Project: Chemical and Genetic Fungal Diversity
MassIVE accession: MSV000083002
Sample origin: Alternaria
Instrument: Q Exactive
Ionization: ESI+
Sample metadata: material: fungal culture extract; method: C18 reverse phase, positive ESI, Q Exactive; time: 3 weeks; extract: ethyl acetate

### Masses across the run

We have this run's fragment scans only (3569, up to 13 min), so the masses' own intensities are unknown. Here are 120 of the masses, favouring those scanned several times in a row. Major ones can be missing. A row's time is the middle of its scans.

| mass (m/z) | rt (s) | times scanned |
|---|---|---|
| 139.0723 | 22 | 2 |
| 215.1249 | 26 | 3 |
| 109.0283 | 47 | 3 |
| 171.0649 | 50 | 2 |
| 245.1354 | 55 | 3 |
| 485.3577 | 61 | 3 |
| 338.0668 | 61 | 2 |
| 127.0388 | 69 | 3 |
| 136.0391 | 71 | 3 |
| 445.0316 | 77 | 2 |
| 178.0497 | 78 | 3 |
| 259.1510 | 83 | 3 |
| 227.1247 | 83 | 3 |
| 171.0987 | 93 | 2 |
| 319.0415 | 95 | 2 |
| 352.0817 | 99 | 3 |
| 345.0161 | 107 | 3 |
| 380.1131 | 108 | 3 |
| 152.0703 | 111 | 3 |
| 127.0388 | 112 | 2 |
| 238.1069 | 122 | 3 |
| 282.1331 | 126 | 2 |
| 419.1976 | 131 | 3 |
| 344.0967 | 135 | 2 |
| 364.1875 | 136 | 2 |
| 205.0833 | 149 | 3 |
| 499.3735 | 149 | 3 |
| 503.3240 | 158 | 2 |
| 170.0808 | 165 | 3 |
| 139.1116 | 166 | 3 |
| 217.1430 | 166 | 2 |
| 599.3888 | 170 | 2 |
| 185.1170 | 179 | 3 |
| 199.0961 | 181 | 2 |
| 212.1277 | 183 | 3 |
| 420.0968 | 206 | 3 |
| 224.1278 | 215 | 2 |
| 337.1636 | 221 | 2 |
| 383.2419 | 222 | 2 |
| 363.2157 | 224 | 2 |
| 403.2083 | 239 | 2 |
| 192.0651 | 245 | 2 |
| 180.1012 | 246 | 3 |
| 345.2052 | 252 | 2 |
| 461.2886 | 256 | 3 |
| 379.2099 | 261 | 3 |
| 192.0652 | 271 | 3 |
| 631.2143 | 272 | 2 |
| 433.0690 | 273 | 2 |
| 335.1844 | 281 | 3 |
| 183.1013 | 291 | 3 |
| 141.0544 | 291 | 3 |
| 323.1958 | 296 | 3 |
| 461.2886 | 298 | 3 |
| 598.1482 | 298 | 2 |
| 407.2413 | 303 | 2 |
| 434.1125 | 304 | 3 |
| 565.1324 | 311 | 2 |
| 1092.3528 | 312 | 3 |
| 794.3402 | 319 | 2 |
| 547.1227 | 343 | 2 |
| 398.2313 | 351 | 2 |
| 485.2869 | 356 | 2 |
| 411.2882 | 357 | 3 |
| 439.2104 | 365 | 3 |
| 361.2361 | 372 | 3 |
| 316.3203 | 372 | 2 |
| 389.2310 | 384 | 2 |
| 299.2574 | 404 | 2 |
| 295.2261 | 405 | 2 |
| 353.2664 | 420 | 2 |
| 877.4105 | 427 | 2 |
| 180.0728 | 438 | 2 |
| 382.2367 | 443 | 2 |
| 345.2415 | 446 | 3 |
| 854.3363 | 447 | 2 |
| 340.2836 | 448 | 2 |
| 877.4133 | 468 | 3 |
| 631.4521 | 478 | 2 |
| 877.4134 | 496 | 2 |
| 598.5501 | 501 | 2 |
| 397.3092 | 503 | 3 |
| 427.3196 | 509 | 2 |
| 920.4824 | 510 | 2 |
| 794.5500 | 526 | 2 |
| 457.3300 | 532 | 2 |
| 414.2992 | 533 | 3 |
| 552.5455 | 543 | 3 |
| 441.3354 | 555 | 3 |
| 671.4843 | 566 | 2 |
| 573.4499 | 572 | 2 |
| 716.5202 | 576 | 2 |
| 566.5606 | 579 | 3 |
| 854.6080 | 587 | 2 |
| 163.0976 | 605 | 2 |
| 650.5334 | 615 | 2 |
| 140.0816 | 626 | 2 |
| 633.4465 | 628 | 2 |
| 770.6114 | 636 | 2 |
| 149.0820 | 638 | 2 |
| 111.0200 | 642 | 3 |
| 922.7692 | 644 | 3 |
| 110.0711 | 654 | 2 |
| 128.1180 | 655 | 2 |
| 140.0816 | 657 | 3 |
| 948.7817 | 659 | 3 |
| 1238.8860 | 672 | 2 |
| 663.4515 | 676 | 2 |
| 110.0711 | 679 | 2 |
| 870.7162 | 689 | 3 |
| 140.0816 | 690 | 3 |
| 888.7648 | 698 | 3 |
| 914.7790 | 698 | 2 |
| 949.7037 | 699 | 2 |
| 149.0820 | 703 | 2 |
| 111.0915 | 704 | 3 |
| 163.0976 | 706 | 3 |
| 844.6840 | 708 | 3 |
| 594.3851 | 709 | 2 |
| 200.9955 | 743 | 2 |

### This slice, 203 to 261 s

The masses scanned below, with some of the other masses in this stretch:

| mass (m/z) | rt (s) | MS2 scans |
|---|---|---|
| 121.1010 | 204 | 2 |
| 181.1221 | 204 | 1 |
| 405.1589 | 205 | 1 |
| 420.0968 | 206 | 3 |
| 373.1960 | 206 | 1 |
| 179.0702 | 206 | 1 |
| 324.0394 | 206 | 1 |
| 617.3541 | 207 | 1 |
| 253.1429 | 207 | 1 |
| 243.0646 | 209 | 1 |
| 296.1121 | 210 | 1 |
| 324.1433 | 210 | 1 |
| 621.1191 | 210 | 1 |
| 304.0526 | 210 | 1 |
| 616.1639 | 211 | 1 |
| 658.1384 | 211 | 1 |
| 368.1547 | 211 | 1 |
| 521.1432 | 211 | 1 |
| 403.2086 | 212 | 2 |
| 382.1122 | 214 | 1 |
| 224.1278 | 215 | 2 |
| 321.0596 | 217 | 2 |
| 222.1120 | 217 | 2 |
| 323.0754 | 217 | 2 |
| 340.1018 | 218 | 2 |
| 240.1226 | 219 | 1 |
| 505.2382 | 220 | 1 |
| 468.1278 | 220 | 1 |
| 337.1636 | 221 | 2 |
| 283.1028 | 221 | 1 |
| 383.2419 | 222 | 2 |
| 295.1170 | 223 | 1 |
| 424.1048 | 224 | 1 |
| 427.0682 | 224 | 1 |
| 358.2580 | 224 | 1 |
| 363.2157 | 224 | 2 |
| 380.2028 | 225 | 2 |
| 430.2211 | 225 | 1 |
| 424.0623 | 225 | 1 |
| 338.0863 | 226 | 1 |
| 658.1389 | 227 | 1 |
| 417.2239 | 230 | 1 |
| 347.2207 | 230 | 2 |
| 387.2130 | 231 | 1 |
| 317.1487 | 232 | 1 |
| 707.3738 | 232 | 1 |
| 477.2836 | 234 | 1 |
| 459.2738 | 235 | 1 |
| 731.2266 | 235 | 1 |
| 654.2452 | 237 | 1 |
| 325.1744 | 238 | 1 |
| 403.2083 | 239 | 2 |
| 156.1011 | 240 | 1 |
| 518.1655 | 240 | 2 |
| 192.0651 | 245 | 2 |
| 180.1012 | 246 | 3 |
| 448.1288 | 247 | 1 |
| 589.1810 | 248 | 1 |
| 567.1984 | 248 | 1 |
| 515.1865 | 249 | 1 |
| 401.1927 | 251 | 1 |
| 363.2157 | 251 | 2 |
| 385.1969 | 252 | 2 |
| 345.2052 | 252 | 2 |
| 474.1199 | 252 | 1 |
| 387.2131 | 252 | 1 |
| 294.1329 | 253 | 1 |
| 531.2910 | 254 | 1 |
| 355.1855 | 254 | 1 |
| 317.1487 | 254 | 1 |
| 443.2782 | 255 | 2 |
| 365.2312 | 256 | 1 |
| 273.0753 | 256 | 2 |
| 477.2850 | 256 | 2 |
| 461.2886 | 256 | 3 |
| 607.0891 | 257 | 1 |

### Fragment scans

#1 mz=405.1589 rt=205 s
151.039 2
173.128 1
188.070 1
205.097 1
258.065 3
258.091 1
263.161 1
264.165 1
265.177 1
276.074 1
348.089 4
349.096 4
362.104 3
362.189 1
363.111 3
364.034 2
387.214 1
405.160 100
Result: Mass differences fit C4H8 to 349.096. Small ions: 173.128 C8H17N2O2+.

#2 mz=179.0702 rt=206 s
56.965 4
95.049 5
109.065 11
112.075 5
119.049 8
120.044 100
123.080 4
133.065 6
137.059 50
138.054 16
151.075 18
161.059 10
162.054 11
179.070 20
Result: Ion C10H11O3+, likely [M+H]+ of C10H10O3; structure open. Some main peaks are unassigned, so the spectrum may be mixed.

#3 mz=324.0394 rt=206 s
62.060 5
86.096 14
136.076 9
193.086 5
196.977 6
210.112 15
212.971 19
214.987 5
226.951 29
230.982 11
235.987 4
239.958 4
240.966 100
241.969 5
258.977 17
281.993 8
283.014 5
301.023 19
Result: Ranked ion formulas (unconfirmed): C12H16Cl2NO5+ 0.29. Small ions: 136.076 C8H10NO+, 86.096 C5H12N+, 62.060 C2H8NO+.

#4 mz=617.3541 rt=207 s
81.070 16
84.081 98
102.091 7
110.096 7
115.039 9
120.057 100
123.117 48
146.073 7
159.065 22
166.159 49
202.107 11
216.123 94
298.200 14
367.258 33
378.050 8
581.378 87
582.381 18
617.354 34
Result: Mass differences fit HCl to 581.378. Small ions: 166.159 C11H20N+, 159.065 C7H11O4+, 123.117 C9H15+, 115.039 C5H7O3+, 110.096 C7H12N+, 102.091 C5H12NO+, 84.081 C5H10N+, 81.070 C6H9+. Often a marker: 84.081 (lysine or pipecolate immonium); isomers are possible.

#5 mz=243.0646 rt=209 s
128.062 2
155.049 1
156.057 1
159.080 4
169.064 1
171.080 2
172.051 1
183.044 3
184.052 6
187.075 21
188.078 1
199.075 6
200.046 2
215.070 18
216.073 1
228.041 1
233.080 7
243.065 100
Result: Ion C14H11O4+, likely [M+H]+ of C14H10O4; structure open. Confidence 0.90.
Fragment ions:
  155.049 C11H7O+ (loss of C3H4O3)
  159.080 C11H11O+ (loss of C3O3)
  169.064 C12H9O+ (loss of C2H2O3)
  171.080 C12H11O+ (loss of C2O3)
  183.044 C12H7O2+ (loss of C2H4O2)
  184.052 C12H8O2+•
  187.075 C12H11O2+ (loss of C2O2)
  199.075 C13H11O2+ (loss of CO2)
  215.070 C13H11O3+ (loss of CO)
  243.065 precursor

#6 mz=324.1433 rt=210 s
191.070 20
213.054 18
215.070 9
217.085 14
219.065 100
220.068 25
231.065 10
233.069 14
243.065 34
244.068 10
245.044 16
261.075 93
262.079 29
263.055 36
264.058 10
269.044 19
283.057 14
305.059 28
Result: Ion formula probably C16H22NO6+. Confidence 0.68.
Fragment ions:
  191.070 C11H11O3+
  213.054 C13H9O3+
  215.070 C13H11O3+
  217.085 C13H13O3+
  219.065 C12H11O4+
  231.065 C13H11O4+
  233.069 C12H11NO4+•
  243.065 C14H11O4+
  261.075 C14H13O5+

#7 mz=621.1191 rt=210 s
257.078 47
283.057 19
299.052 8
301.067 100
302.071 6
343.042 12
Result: Ion formula probably C29H26NaO14+. Another ion of the same compound would help confirm this. Confidence 0.71.
Fragment ions:
  257.078 C13H14NaO4+
  283.057 C14H12NaO5+
  299.052 C14H12NaO6+
  301.067 C14H14NaO6+
  343.042 C15H12NaO8+

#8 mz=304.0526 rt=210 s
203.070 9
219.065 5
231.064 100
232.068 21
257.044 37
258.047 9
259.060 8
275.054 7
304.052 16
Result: Ion formula probably C15H11O7+. The selected precursor is its M+1 isotope peak. Confidence 0.77.

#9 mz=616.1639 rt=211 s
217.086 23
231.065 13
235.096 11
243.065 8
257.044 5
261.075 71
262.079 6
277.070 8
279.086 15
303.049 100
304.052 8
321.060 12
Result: Ion C29H30NO14+, likely [M+NH4]+ of C29H26O14; structure open. A better scan would help confirm this. Confidence 0.77.
Fragment ions:
  217.086 C13H13O3+
  231.065 C13H11O4+
  235.096 C13H15O4+
  243.065 C14H11O4+
  257.044 C14H9O5+
  261.075 C14H13O5+
  277.070 C14H13O6+
  279.086 C14H15O6+
  303.049 C15H11O7+
  321.060 C15H13O8+

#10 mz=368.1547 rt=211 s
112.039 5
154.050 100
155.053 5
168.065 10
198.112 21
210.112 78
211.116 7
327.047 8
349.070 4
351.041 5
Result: Ion formula probably C13H23N5NaO6+. Another ion of the same compound would help confirm this. Confidence 0.56.
Fragment ions:
  112.039 C5H6NO2+
  154.050 C7H8NO3+
  168.065 C8H10NO3+
  198.112 C10H16NO3+
  210.112 C11H16NO3+

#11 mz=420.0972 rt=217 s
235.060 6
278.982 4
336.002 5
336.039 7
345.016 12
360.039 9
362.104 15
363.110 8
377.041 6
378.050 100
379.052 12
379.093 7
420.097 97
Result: Probably not a sample metabolite as such: iron adduct ion, FeC18H24N2O6+. Confidence 0.54.

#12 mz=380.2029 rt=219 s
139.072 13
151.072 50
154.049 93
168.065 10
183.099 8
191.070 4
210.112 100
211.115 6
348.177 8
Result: Small ions: 168.065 C8H10NO3+, 154.049 C7H8NO3+.

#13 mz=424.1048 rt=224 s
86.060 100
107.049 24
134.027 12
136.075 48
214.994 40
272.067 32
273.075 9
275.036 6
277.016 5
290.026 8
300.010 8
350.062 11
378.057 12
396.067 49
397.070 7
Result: Small ions: 136.075 C8H10NO+, 107.049 C7H7O+, 86.060 C4H8NO+. Often a marker: 136.075 (tyrosine immonium); isomers are possible.

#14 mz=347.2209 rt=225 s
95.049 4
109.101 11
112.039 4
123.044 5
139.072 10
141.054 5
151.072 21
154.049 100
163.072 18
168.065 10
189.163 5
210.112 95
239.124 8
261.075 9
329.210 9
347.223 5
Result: Composition C21H31O4+; not identified further. A better scan would help confirm this. Some main peaks are unassigned, so the spectrum may be mixed.

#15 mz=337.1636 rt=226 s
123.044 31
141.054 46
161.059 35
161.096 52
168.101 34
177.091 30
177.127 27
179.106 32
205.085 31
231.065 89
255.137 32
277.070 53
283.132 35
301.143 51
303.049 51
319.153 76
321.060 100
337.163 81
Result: Ion C18H25O6+, likely [M+H]+ of C18H24O6; structure open. Confidence 0.90.
Fragment ions:
  123.044 C7H7O2+
  141.054 C7H9O3+
  161.059 C10H9O2+
  161.096 C11H13O+
  177.091 C11H13O2+
  177.127 C12H17O+
  179.106 C11H15O2+
  205.085 C12H13O3+
  255.137 C17H19O2+
  283.132 C18H19O3+ (loss of 3 H2O)
  301.143 C18H21O4+ (loss of 2 H2O)
  319.153 C18H23O5+ (loss of H2O)
  337.163 precursor

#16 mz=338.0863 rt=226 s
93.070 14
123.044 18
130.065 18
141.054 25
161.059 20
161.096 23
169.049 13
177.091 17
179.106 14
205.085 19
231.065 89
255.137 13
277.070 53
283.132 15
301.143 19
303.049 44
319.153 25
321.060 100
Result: Tentatively alternarian acid, COc1cc(O)c(C(=O)O)c(-c2c(C)cc(C(=O)O)oc2=O)c1 or a related isomer (C15H12O8, [M+NH4]+). Confidence 0.54.
Chance of each structure for C15H12O8 [M+NH4]+:
  alternarian acid, COc1cc(O)c(C(=O)O)c(-c2c(C)cc(C(=O)O)oc2=O)c1 (19%)
  COc1cc(O)cc(-c2c(C)cc(C(=O)O)oc2=O)c1C(=O)O (6%)
  COc1cc(O)c(C(=O)O)c(-c2c(C)cc(=O)oc2C(=O)O)c1 (4%)
  something else (71%)
Fragment ions:
  93.070 C7H9+
  123.044 C7H7O2+
  141.054 C7H9O3+
  161.059 C10H9O2+
  161.096 C11H13O+
  169.049 C8H9O4+
  177.091 C11H13O2+
  205.085 C12H13O3+
  231.065 C13H11O4+
  277.070 C14H13O6+ (loss of CH3NO2)
  303.049 C15H11O7+ (loss of H2O + NH3)
  321.060 C15H13O8+ (loss of NH3)

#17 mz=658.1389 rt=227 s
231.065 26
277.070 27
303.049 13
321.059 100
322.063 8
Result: Elutes with scan 16, and the two masses fit one molecule, C15H12O8, as [M+NH4]+ there and [2M+NH4]+ here. The ion is then C30H28NO16+.
Fragment ions:
  231.065 C13H11O4+
  277.070 C14H13O6+
  303.049 C15H11O7+
  321.059 C15H13O8+

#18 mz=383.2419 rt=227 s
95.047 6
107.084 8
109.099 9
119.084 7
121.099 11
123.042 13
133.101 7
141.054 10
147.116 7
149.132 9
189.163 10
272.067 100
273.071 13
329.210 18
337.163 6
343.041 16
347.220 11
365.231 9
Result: Composition C21H35O6+; not identified further. A better scan would help confirm this. Some main peaks are unassigned, so the spectrum may be mixed.

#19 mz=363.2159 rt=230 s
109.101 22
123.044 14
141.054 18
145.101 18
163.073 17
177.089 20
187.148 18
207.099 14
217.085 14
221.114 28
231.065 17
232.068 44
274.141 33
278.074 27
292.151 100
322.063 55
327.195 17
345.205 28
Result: Composition C21H31O5+; not identified further.

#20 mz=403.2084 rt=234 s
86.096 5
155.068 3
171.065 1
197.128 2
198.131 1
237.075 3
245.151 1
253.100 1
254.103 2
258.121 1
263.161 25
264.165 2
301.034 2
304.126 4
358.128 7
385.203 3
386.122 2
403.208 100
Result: Small ions: 171.065 C8H11O4+, 86.096 C5H12N+. Often a marker: 86.096 (leucine or isoleucine immonium); isomers are possible.

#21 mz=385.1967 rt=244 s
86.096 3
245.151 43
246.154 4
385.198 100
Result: Ion C21H30NaO5+, likely [M+Na]+ of C21H30O5; structure open. Confidence 0.85.
Chance of each structure for C21H30O5 [M+Na]+:
  Talarolutin A, CC1CC(=O)C2=C(O1)OC1(C)CCC3C(C)(C)C(O)CC(=O)C3(C)C1C2 (9%)
  CC1CC(=O)C2=C(O1)OC1(C)CCC3(O)C(C)(C)CCC(=O)C3(C)C1C2 (6%)
  something else (85%)
Fragment ions:
  245.151 C14H22NaO2+
  385.198 precursor

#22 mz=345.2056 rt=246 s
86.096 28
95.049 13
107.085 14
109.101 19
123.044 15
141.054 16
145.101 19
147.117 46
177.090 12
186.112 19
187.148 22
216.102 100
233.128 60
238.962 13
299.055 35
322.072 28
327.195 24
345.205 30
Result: Mass differences fit H2O to 327.195. Small ions: 147.117 C11H15+, 145.101 C11H13+, 141.054 C7H9O3+, 123.044 C7H7O2+, 109.101 C8H13+, 107.085 C8H11+, 95.049 C6H7O+, 86.096 C5H12N+. Often a marker: 86.096 (leucine or isoleucine immonium); isomers are possible.

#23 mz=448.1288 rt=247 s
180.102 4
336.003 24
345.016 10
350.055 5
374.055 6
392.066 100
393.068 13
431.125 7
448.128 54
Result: Reads as metal adduct ion. Confidence 0.50.

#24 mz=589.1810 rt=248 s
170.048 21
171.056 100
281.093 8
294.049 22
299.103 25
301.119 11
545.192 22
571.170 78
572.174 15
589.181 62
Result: Ion formula probably C26H34N2NaO10S+. Another ion of the same compound would help confirm this. Confidence 0.76.
Fragment ions:
  170.048 C4H12NO4S+
  545.192 C25H34N2NaO8S+ (loss of CO2)
  571.170 C26H32N2NaO9S+ (loss of H2O)
  589.181 precursor

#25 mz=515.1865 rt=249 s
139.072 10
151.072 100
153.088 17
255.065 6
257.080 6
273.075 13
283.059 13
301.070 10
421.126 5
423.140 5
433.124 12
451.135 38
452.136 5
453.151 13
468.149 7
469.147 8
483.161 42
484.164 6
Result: Ranked ion formulas (unconfirmed): C25H32NaO10+ 0.20. Mass differences fit CH4O to 483.161.

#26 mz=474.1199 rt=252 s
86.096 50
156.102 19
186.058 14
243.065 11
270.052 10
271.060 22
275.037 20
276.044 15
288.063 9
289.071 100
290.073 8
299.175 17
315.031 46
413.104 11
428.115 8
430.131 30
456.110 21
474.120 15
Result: Ranked ion formulas (unconfirmed): C23H24NO8S+ 0.32. Mass differences fit H2O to 456.110, CO2 to 430.131. Small ions: 156.102 C8H14NO2+, 86.096 C5H12N+. Often a marker: 86.096 (leucine or isoleucine immonium); isomers are possible.

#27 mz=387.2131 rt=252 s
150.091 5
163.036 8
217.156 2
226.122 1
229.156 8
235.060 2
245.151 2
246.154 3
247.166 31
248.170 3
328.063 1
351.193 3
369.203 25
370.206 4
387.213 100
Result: Ion C21H32NaO5+, likely [M+Na]+ of C21H32O5; structure open. Confidence 0.86.
Chance of each structure for C21H32O5 [M+Na]+:
  BCA 2, CC(=CCCC(C)C1=CCC(C)(O)C1CC1=C(O)C(O)CCC1=O)CO (8%)
  Talarolutin B, CC1CC(=O)C2=C(O1)OC1(C)CCC3C(C)(C)C(O)CC(O)C3(C)C1C2 (7%)
  Tricycloalternarene 6a, CC(CCC(O)C(C)(C)O)C1=CCC2(C)OC3=C(CC12)C(=O)CCC3O (4%)
  something else (81%)
Fragment ions:
  163.036 C7H8NaO3+
  217.156 C13H22NaO+
  229.156 C14H22NaO+
  245.151 C14H22NaO2+
  247.166 C14H24NaO2+
  369.203 C21H30NaO4+ (loss of H2O)
  387.213 precursor

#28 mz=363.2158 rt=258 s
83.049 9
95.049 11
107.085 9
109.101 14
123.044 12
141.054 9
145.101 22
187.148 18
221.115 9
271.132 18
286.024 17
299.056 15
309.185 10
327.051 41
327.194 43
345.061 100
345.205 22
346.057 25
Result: This mass peaks at the same time as that of scan 21, and the two masses fit one molecule, C21H30O5, as [M+Na]+ there and [M+H]+ here. So this ion is probably C21H31O5+.

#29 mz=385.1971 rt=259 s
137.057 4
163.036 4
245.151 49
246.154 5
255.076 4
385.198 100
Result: Ion C21H30NaO5+, likely [M+Na]+ of C21H30O5; structure open. Confidence 0.79.
Fragment ions:
  137.057 C6H10NaO2+
  163.036 C7H8NaO3+
  245.151 C14H22NaO2+
  385.198 precursor

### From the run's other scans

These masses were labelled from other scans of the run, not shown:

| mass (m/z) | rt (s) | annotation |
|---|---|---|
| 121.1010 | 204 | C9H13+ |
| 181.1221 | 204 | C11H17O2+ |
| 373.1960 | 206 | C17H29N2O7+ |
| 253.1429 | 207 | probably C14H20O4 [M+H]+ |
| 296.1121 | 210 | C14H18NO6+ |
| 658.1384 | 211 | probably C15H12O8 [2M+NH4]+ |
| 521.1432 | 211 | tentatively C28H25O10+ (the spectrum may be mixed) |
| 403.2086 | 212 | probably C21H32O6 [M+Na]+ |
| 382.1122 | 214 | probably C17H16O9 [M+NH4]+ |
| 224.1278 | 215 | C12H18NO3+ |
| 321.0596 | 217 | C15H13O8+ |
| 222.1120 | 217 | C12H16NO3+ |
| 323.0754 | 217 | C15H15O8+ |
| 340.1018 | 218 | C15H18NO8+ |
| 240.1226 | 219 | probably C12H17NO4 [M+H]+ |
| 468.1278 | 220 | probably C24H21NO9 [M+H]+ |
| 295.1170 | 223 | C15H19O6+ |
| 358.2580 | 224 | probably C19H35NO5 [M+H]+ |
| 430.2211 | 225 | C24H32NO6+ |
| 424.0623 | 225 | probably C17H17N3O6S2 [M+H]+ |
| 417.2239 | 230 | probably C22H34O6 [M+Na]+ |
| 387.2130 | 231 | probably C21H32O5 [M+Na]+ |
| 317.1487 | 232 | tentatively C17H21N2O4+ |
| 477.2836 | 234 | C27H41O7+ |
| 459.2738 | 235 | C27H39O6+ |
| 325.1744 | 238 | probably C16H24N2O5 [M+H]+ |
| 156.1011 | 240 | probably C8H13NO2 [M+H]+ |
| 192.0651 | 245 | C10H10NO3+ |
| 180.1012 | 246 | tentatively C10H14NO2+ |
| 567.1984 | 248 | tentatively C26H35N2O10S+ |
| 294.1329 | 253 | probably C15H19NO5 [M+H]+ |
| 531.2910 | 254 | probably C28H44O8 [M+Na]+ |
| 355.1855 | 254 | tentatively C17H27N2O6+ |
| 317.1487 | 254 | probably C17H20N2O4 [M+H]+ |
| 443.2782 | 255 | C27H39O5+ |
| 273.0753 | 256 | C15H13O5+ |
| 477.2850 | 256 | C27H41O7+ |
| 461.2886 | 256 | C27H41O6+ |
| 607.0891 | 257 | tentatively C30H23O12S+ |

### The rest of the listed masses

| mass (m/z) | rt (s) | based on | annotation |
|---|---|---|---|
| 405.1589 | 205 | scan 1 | unknown |
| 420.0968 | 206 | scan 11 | probably an iron adduct ion |
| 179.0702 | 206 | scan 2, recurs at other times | probably C10H10O3 [M+H]+ (the spectrum may be mixed) (perhaps background, or a peak's tail) |
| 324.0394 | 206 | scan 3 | unknown |
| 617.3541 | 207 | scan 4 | unknown |
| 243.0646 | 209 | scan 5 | probably C14H10O4 [M+H]+ |
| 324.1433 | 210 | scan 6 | tentatively C16H22NO6+ |
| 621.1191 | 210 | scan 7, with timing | probably [M+Na]+ of the molecule that gives 616.1639 (C29H26O14) |
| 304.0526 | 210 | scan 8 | perhaps an isotope peak of C15H11O7+ |
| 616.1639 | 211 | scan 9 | probably C29H26O14 [M+NH4]+ |
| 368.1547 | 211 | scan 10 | tentatively C13H23N5NaO6+ |
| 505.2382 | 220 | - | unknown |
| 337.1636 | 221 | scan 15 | probably C18H24O6 [M+H]+ |
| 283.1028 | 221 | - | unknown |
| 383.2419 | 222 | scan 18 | probably C21H35O6+ (the spectrum may be mixed) |
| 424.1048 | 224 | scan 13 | unknown |
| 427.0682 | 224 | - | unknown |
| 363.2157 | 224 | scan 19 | probably C21H31O5+ |
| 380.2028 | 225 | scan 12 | unknown |
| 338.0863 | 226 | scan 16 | tentatively alternarian acid or an isomer, C15H12O8 [M+NH4]+ |
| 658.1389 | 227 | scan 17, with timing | probably [2M+NH4]+ of the molecule that gives 338.0863 (tentatively alternarian acid or an isomer) |
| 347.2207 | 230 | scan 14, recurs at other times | probably C21H31O4+ (the spectrum may be mixed) (perhaps background, or a peak's tail) |
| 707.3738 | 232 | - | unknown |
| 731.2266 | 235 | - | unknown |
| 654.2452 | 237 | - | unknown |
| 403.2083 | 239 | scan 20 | unknown |
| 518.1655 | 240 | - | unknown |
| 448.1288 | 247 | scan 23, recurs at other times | probably a metal adduct ion (perhaps background, or a peak's tail) |
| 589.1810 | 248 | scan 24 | tentatively C26H34N2NaO10S+ |
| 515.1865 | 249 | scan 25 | unknown |
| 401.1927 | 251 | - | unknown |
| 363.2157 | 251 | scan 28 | probably C21H30O5 [M+H]+ |
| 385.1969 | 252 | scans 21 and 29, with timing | probably [M+Na]+ of the molecule that gives 363.2157 (C21H30O5) |
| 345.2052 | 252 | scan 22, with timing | probably [M+H-H2O]+ of the molecule that gives 363.2157 (C21H30O5) |
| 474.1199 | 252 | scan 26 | unknown |
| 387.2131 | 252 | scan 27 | probably C21H32O5 [M+Na]+ |
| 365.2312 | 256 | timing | probably [M+H]+ of the molecule that gives 387.2131 (C21H32O5) |

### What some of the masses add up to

- At 211 s, 2 masses probably come from one molecule, C29H26O14: 616.1639 [M+NH4]+ and 621.1191 [M+Na]+.
- At 226 s, 2 masses probably come from one molecule, tentatively alternarian acid or an isomer (C15H12O8): 338.0863 [M+NH4]+ and 658.1389 [2M+NH4]+.
- At 251 s, 3 masses probably come from one molecule, C21H30O5: 363.2157 [M+H]+, 385.1969 [M+Na]+ and 345.2052 [M+H-H2O]+.
- At 252 s, 2 masses probably come from one molecule, C21H32O5: 387.2131 [M+Na]+ and 365.2312 [M+H]+.